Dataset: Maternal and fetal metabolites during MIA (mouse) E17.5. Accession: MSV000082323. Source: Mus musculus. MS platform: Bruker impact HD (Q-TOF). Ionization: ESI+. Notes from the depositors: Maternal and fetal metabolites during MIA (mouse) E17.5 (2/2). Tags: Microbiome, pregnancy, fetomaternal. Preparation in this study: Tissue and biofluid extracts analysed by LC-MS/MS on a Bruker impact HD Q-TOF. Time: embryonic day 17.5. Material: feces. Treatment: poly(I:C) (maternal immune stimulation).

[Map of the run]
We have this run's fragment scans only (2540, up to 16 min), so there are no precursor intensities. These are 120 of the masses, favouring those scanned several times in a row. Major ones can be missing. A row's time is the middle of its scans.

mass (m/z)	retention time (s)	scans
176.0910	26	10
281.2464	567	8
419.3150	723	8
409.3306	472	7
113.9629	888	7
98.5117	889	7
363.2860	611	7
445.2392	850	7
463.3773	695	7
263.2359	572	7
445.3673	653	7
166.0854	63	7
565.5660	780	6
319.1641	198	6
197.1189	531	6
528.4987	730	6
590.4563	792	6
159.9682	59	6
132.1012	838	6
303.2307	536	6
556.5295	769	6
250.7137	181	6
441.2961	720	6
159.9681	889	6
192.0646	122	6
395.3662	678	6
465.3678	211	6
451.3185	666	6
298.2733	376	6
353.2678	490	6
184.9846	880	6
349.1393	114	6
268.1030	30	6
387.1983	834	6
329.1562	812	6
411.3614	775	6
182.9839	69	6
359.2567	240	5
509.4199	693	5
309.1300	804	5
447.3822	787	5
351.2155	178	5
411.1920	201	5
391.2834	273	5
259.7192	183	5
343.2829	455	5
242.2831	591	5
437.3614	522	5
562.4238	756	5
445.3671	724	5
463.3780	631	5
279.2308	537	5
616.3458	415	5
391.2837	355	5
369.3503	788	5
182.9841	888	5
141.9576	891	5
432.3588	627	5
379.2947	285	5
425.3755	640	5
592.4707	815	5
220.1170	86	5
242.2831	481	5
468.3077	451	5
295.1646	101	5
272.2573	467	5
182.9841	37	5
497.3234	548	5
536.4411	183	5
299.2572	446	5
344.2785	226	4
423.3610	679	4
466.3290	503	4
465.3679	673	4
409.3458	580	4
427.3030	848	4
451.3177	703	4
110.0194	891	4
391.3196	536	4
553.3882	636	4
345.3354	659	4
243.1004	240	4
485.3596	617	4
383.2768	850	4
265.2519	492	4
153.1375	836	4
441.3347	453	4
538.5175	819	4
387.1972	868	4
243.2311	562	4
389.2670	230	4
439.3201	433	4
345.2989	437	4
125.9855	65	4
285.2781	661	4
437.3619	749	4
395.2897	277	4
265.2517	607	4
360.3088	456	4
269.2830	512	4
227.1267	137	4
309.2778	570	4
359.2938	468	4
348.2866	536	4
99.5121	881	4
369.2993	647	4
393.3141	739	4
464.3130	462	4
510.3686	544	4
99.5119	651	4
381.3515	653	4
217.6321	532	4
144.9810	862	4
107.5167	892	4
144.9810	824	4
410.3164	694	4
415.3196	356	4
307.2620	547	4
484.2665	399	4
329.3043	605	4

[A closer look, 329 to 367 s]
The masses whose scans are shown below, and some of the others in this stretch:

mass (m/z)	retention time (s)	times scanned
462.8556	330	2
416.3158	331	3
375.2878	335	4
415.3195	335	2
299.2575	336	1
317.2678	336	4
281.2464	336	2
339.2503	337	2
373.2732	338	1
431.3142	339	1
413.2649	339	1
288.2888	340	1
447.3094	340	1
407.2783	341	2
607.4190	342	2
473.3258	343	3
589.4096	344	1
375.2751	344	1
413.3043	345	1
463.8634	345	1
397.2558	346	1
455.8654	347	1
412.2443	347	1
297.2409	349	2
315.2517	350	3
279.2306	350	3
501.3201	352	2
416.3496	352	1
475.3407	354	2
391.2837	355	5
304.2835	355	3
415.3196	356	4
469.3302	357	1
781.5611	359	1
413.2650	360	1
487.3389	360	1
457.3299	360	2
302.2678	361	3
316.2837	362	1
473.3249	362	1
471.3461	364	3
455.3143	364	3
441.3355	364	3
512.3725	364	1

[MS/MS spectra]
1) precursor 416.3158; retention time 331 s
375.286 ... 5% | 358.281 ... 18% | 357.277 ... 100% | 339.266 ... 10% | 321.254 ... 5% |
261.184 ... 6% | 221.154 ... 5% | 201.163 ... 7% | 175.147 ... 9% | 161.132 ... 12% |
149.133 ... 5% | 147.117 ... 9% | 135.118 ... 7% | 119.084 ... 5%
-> Composition C26H42NO3+; not identified further. (p = 0.96). Class: Steroids and steroid derivatives.
Fragment ions: 119.084 C9H11+; 147.117 C11H15+; 161.132 C12H17+; 175.147 C13H19+; 201.163 C15H21+; 261.184 C17H25O2+; 321.254 C24H33+; 339.266 C24H35O+; 357.277 C24H37O2+; 375.286 C24H39O3+

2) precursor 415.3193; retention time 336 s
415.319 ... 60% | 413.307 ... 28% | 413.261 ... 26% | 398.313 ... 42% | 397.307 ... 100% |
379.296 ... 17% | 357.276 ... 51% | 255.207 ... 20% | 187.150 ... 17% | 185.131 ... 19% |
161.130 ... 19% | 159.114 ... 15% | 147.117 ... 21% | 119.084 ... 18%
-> Composition C27H43O3+; not identified further. (p = 1.00). Class: Steroids and steroid derivatives.
Fragment ions: 147.117 C11H15+; 185.131 C14H17+; 357.276 C24H37O2+; 379.296 C27H39O+; 397.307 C27H41O2+; 398.313 C27H42O2+•; 415.319 C27H43O3+ precursor

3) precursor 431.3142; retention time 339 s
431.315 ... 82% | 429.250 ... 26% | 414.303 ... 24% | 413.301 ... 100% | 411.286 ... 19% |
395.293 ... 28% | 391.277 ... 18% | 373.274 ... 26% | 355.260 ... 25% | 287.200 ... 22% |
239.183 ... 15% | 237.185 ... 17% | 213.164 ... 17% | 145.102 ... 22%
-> Composition C27H43O4+; not identified further. (p = 0.97).
Fragment ions: 213.164 C16H21+; 237.185 C15H25O2+; 287.200 C19H27O2+; 355.260 C24H35O2+; 373.274 C24H37O3+; 395.293 C27H39O2+; 413.301 C27H41O3+; 431.315 C27H43O4+ precursor

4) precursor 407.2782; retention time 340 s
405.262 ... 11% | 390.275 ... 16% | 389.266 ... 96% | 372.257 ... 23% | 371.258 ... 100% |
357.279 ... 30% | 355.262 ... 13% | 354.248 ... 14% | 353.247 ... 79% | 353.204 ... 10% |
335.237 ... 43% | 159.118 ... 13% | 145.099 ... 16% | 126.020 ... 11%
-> Likely formula C24H38O5 ([M+H]+, ion C24H39O5+). (p = 0.92).
Fragment ions: 335.237 C24H31O+; 353.247 C24H33O2+; 371.258 C24H35O3+; 389.266 C24H37O4+; 390.275 C24H38O4+•

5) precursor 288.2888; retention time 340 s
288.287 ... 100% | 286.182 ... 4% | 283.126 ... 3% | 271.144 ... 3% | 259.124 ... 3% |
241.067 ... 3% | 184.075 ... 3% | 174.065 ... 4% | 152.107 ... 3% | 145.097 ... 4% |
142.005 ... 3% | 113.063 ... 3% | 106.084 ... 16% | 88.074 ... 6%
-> Composition C17H38NO2+; not identified further.

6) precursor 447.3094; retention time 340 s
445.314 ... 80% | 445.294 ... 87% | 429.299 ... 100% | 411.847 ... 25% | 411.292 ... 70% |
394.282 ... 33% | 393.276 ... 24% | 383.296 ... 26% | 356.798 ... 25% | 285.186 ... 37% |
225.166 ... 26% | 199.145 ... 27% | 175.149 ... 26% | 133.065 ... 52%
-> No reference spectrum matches. No formula scored well. Losses from the precursor: H2O to 429.299, 3 H2O to 393.276.

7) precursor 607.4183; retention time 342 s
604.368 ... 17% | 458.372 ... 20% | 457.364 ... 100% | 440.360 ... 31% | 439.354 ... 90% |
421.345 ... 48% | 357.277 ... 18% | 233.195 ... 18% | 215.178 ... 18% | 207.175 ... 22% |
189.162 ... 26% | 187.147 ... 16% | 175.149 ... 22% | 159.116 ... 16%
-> Likely formula C35H58O8 ([M+H]+, ion C35H59O8+). (p = 0.88). Class: Prenol lipids.
Fragment ions: 159.116 C12H15+; 187.147 C14H19+; 189.162 C14H21+; 215.178 C16H23+; 357.277 C24H37O2+; 439.354 C30H47O2+; 457.364 C30H49O3+; 458.372 C30H50O3+•

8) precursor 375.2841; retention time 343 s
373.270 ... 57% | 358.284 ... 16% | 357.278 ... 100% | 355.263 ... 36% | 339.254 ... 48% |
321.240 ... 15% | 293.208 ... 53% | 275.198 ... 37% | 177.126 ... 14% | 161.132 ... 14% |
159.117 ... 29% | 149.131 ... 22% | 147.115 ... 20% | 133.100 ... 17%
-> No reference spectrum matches. No formula scored well. Low-mass fragments fit 161.132 C12H17+, 159.117 C12H15+, 149.131 C11H17+, 133.100 C10H13+.

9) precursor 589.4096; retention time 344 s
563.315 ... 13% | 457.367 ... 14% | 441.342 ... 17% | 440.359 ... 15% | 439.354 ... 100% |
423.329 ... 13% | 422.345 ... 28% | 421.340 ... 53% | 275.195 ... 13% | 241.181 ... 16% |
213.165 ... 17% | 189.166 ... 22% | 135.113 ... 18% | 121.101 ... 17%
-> Best ion formula, uncertain: C35H57O7+.

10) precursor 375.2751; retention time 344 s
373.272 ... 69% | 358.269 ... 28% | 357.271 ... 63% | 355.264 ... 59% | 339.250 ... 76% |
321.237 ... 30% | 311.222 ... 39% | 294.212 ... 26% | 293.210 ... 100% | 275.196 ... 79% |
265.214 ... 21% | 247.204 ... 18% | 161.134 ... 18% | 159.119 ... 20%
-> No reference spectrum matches. No formula scored well.

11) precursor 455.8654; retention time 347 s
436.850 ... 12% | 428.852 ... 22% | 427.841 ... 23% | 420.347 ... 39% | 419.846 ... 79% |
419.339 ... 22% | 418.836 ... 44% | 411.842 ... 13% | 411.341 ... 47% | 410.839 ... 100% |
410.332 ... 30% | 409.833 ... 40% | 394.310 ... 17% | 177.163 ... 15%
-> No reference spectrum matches. No formula scored well. Losses from the precursor: HCN to 428.852.

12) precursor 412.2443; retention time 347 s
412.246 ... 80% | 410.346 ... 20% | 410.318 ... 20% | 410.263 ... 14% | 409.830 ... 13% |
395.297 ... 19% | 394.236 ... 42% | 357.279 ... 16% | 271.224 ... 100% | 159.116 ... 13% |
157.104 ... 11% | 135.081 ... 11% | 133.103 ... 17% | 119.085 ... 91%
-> Fragments are those of a lysophosphatidylethanolamine. Mass fits LPE 13:0, C18H38NO7P, as [M+H]+.
Fragment ions: 119.085 C9H11+; 159.116 C12H15+; 271.224 C16H31O3+; 412.246 C18H39NO7P+ precursor

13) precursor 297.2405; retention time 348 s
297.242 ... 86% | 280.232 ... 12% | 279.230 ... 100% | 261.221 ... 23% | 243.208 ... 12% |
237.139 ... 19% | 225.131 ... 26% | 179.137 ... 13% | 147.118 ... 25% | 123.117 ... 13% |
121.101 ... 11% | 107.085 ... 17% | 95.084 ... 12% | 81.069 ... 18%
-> Composition C18H33O3+; not identified further. (p = 0.99).
Fragment ions: 81.069 C6H9+; 95.084 C7H11+; 107.085 C8H11+; 121.101 C9H13+; 123.117 C9H15+; 243.208 C18H27+; 261.221 C18H29O+; 279.230 C18H31O2+; 297.242 C18H33O3+ precursor

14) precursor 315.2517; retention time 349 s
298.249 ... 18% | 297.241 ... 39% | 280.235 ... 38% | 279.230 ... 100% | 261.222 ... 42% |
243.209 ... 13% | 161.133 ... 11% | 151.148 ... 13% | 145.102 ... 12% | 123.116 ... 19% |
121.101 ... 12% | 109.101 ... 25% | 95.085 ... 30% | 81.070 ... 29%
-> Composition C18H35O4+; not identified further. (p = 1.00).
Fragment ions: 81.070 C6H9+; 95.085 C7H11+; 109.101 C8H13+; 121.101 C9H13+; 123.116 C9H15+; 151.148 C11H19+; 161.133 C12H17+; 243.209 C18H27+; 279.230 C18H31O2+; 297.241 C18H33O3+

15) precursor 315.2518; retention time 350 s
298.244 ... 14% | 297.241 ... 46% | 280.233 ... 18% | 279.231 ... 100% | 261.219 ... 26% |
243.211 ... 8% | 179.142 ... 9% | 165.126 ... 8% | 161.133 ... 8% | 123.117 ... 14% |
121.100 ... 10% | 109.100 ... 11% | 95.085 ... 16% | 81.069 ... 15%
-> Composition C18H35O4+; not identified further. (p = 1.00).
Fragment ions: 81.069 C6H9+; 95.085 C7H11+; 109.100 C8H13+; 121.100 C9H13+; 123.117 C9H15+; 165.126 C11H17O+; 243.211 C18H27+; 261.219 C18H29O+; 279.231 C18H31O2+; 297.241 C18H33O3+

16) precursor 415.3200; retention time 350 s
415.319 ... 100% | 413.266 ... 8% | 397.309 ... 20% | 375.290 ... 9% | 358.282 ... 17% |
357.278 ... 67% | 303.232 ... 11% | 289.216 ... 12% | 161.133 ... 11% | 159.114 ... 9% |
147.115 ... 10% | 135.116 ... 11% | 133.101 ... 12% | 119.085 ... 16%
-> Composition C27H43O3+; not identified further. (p = 1.00).
Fragment ions: 119.085 C9H11+; 133.101 C10H13+; 135.116 C10H15+; 147.115 C11H15+; 161.133 C12H17+; 289.216 C19H29O2+; 303.232 C20H31O2+; 357.278 C24H37O2+; 375.290 C24H39O3+; 397.309 C27H41O2+; 415.319 C27H43O3+ precursor

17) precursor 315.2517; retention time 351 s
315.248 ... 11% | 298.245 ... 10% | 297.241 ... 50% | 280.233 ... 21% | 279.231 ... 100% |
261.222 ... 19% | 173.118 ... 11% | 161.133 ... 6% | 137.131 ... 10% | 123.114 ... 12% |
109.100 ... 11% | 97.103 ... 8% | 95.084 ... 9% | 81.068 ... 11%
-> Composition C18H35O4+; not identified further. This ion alone may not settle the call. (p = 0.98).
Fragment ions: 95.084 C7H11+; 109.100 C8H13+; 137.131 C10H17+; 279.231 C18H31O2+; 297.241 C18H33O3+; 315.248 C18H35O4+ precursor

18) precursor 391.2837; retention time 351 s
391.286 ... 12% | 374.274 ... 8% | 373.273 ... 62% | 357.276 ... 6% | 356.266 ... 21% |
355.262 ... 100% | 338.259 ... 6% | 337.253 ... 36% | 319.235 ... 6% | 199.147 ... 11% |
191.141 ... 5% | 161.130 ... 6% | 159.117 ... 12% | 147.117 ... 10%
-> C24H38O4, [M+H]+: 3a,7k-chenodeoxy-cholic-acid or an isomer (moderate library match). CC(CCC(=O)O)C1CCC2C3C(=O)CC4CC(O)CCC4(C)C3CCC12C. Compound class: Lipids and lipid-like molecules > Steroids and steroid derivatives.
Fragment ions: 159.117 C12H15+; 191.141 C13H19O+; 199.147 C15H19+; 337.253 C24H33O+; 355.262 C24H35O2+; 373.273 C24H37O3+; 391.286 C24H39O4+ precursor

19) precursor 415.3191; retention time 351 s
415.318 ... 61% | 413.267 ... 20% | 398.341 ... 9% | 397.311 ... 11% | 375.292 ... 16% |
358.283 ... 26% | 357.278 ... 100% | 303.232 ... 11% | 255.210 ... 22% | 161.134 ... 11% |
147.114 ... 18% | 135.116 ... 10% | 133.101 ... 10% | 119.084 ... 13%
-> Composition C27H43O3+; not identified further. (p = 1.00). Class: Steroids and steroid derivatives.
Fragment ions: 119.084 C9H11+; 133.101 C10H13+; 135.116 C10H15+; 255.210 C19H27+; 357.278 C24H37O2+; 415.318 C27H43O3+ precursor

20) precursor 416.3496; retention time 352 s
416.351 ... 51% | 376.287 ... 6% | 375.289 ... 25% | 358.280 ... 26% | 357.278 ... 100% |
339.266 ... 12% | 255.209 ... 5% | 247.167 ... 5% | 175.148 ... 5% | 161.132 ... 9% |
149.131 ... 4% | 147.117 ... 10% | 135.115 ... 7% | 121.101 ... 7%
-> Best ion formula, uncertain: C27H46NO2+. (p = 0.86).
Fragment ions: 121.101 C9H13+; 149.131 C11H17+; 161.132 C12H17+; 175.148 C13H19+; 247.167 C16H23O2+; 255.209 C19H27+; 339.266 C24H35O+; 357.278 C24H37O2+; 416.351 C27H46NO2+ precursor

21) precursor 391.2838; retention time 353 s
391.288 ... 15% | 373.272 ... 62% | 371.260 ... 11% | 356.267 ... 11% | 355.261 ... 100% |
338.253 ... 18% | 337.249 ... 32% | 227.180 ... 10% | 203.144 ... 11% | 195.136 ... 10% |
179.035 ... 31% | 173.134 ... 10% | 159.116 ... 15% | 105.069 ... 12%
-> Composition C24H39O4+; not identified further. (p = 1.00). Class: Steroids and steroid derivatives.
Fragment ions: 105.069 C8H9+; 159.116 C12H15+; 195.136 C12H19O2+; 337.249 C24H33O+; 355.261 C24H35O2+; 373.272 C24H37O3+

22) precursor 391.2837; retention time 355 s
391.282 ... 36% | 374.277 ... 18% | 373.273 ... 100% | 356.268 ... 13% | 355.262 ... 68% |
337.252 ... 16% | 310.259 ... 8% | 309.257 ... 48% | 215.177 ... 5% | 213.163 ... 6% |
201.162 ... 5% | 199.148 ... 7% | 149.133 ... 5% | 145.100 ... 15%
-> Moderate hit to 12-Ketolithocholic acid, CC(CCC(=O)O)C1CCC2C3CCC4CC(O)CCC4(C)C3CC(=O)C12C; C24H38O4 as [M+H]+. The formula is firmer than the structure. (Steroids and steroid derivatives).
Fragment ions: 145.100 C11H13+; 149.133 C11H17+; 201.162 C15H21+; 213.163 C16H21+; 309.257 C23H33+; 337.252 C24H33O+; 355.262 C24H35O2+; 373.273 C24H37O3+; 391.282 C24H39O4+ precursor

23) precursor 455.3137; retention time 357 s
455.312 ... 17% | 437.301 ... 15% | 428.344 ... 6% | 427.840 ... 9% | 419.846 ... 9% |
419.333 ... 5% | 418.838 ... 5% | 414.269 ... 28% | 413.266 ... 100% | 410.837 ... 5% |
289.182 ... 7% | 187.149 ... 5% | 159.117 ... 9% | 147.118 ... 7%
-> Best ion formula, uncertain: C29H43O4+. (p = 0.51).
Fragment ions: 413.266 C26H37O4+; 437.301 C29H41O3+; 455.312 C29H43O4+ precursor

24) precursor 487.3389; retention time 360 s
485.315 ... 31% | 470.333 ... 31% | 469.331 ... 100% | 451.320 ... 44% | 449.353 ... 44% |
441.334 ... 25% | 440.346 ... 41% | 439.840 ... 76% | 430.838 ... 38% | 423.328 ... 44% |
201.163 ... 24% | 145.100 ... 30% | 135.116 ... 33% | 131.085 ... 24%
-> Composition C30H47O5+; not identified further.

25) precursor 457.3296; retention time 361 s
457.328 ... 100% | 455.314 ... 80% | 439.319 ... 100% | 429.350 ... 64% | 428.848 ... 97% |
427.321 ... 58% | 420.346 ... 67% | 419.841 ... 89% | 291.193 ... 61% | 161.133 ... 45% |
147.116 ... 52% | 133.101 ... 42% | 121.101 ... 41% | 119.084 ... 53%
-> Composition C29H45O4+; not identified further.

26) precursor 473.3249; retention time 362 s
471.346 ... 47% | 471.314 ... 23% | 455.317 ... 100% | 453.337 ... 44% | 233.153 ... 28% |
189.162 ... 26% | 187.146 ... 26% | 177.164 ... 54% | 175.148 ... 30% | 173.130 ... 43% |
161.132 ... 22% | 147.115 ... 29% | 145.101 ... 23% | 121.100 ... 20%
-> Composition C29H45O5+; not identified further.

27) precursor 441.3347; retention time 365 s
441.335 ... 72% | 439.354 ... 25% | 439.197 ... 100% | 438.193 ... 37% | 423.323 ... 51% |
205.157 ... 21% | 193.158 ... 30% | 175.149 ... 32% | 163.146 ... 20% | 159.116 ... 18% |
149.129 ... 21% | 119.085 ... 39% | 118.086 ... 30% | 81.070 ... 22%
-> Composition C29H45O3+; not identified further.

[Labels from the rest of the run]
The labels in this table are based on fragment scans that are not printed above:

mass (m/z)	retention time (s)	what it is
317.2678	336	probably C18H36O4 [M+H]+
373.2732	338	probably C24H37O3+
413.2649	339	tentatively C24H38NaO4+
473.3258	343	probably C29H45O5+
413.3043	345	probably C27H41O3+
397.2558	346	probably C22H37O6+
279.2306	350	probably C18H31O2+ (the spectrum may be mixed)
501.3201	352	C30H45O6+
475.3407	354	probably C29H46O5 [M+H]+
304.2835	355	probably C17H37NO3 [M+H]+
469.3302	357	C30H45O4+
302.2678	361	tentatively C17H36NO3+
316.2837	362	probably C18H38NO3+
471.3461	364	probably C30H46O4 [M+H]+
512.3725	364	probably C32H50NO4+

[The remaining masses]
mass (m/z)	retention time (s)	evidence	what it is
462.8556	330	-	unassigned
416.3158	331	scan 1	C26H42NO3+
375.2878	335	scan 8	unassigned
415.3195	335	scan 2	C27H43O3+
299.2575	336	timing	probably [M+H-H2O]+ of the molecule that gives 317.2678 (C18H36O4)
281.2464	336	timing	probably [M+H-2H2O]+ of the molecule that gives 317.2678 (C18H36O4)
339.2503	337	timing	probably [M+Na]+ of the molecule that gives 317.2678 (C18H36O4)
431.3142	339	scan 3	C27H43O4+
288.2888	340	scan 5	probably C17H38NO2+
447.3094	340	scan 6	unassigned
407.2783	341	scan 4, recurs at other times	probably C24H38O5 [M+H]+ (perhaps background, or a peak's tail)
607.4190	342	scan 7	probably C35H58O8 [M+H]+
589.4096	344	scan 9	tentatively C35H57O7+
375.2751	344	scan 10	unassigned
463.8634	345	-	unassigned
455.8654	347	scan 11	unassigned
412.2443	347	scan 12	LPE 13:0, C18H38NO7P [M+H]+
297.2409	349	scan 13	C18H33O3+
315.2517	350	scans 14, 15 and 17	C18H35O4+
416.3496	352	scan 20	tentatively C27H46NO2+
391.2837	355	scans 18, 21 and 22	tentatively 3a,7k-chenodeoxy-cholic-acid or an isomer, C24H38O4 [M+H]+
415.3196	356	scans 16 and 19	C27H43O3+
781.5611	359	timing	probably [2M+H]+ of the molecule that gives 391.2837 (tentatively 3a,7k-chenodeoxy-cholic-acid or an isomer)
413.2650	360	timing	probably [M+Na]+ of the molecule that gives 391.2837 (tentatively 3a,7k-chenodeoxy-cholic-acid or an isomer)
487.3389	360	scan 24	probably C30H47O5+
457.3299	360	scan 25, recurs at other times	probably C29H45O4+ (perhaps background, or a peak's tail)
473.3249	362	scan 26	probably C29H45O5+
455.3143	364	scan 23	tentatively C29H43O4+
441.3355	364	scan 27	probably C29H45O3+

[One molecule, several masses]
- At 336 s, 4 masses probably come from one molecule, C18H36O4: 317.2678 [M+H]+, 339.2503 [M+Na]+, 299.2575 [M+H-H2O]+ and 281.2464 [M+H-2H2O]+.
- At 355 s, 3 masses probably come from one molecule, tentatively 3a,7k-chenodeoxy-cholic-acid or an isomer (C24H38O4): 391.2837 [M+H]+, 413.2650 [M+Na]+ and 781.5611 [2M+H]+.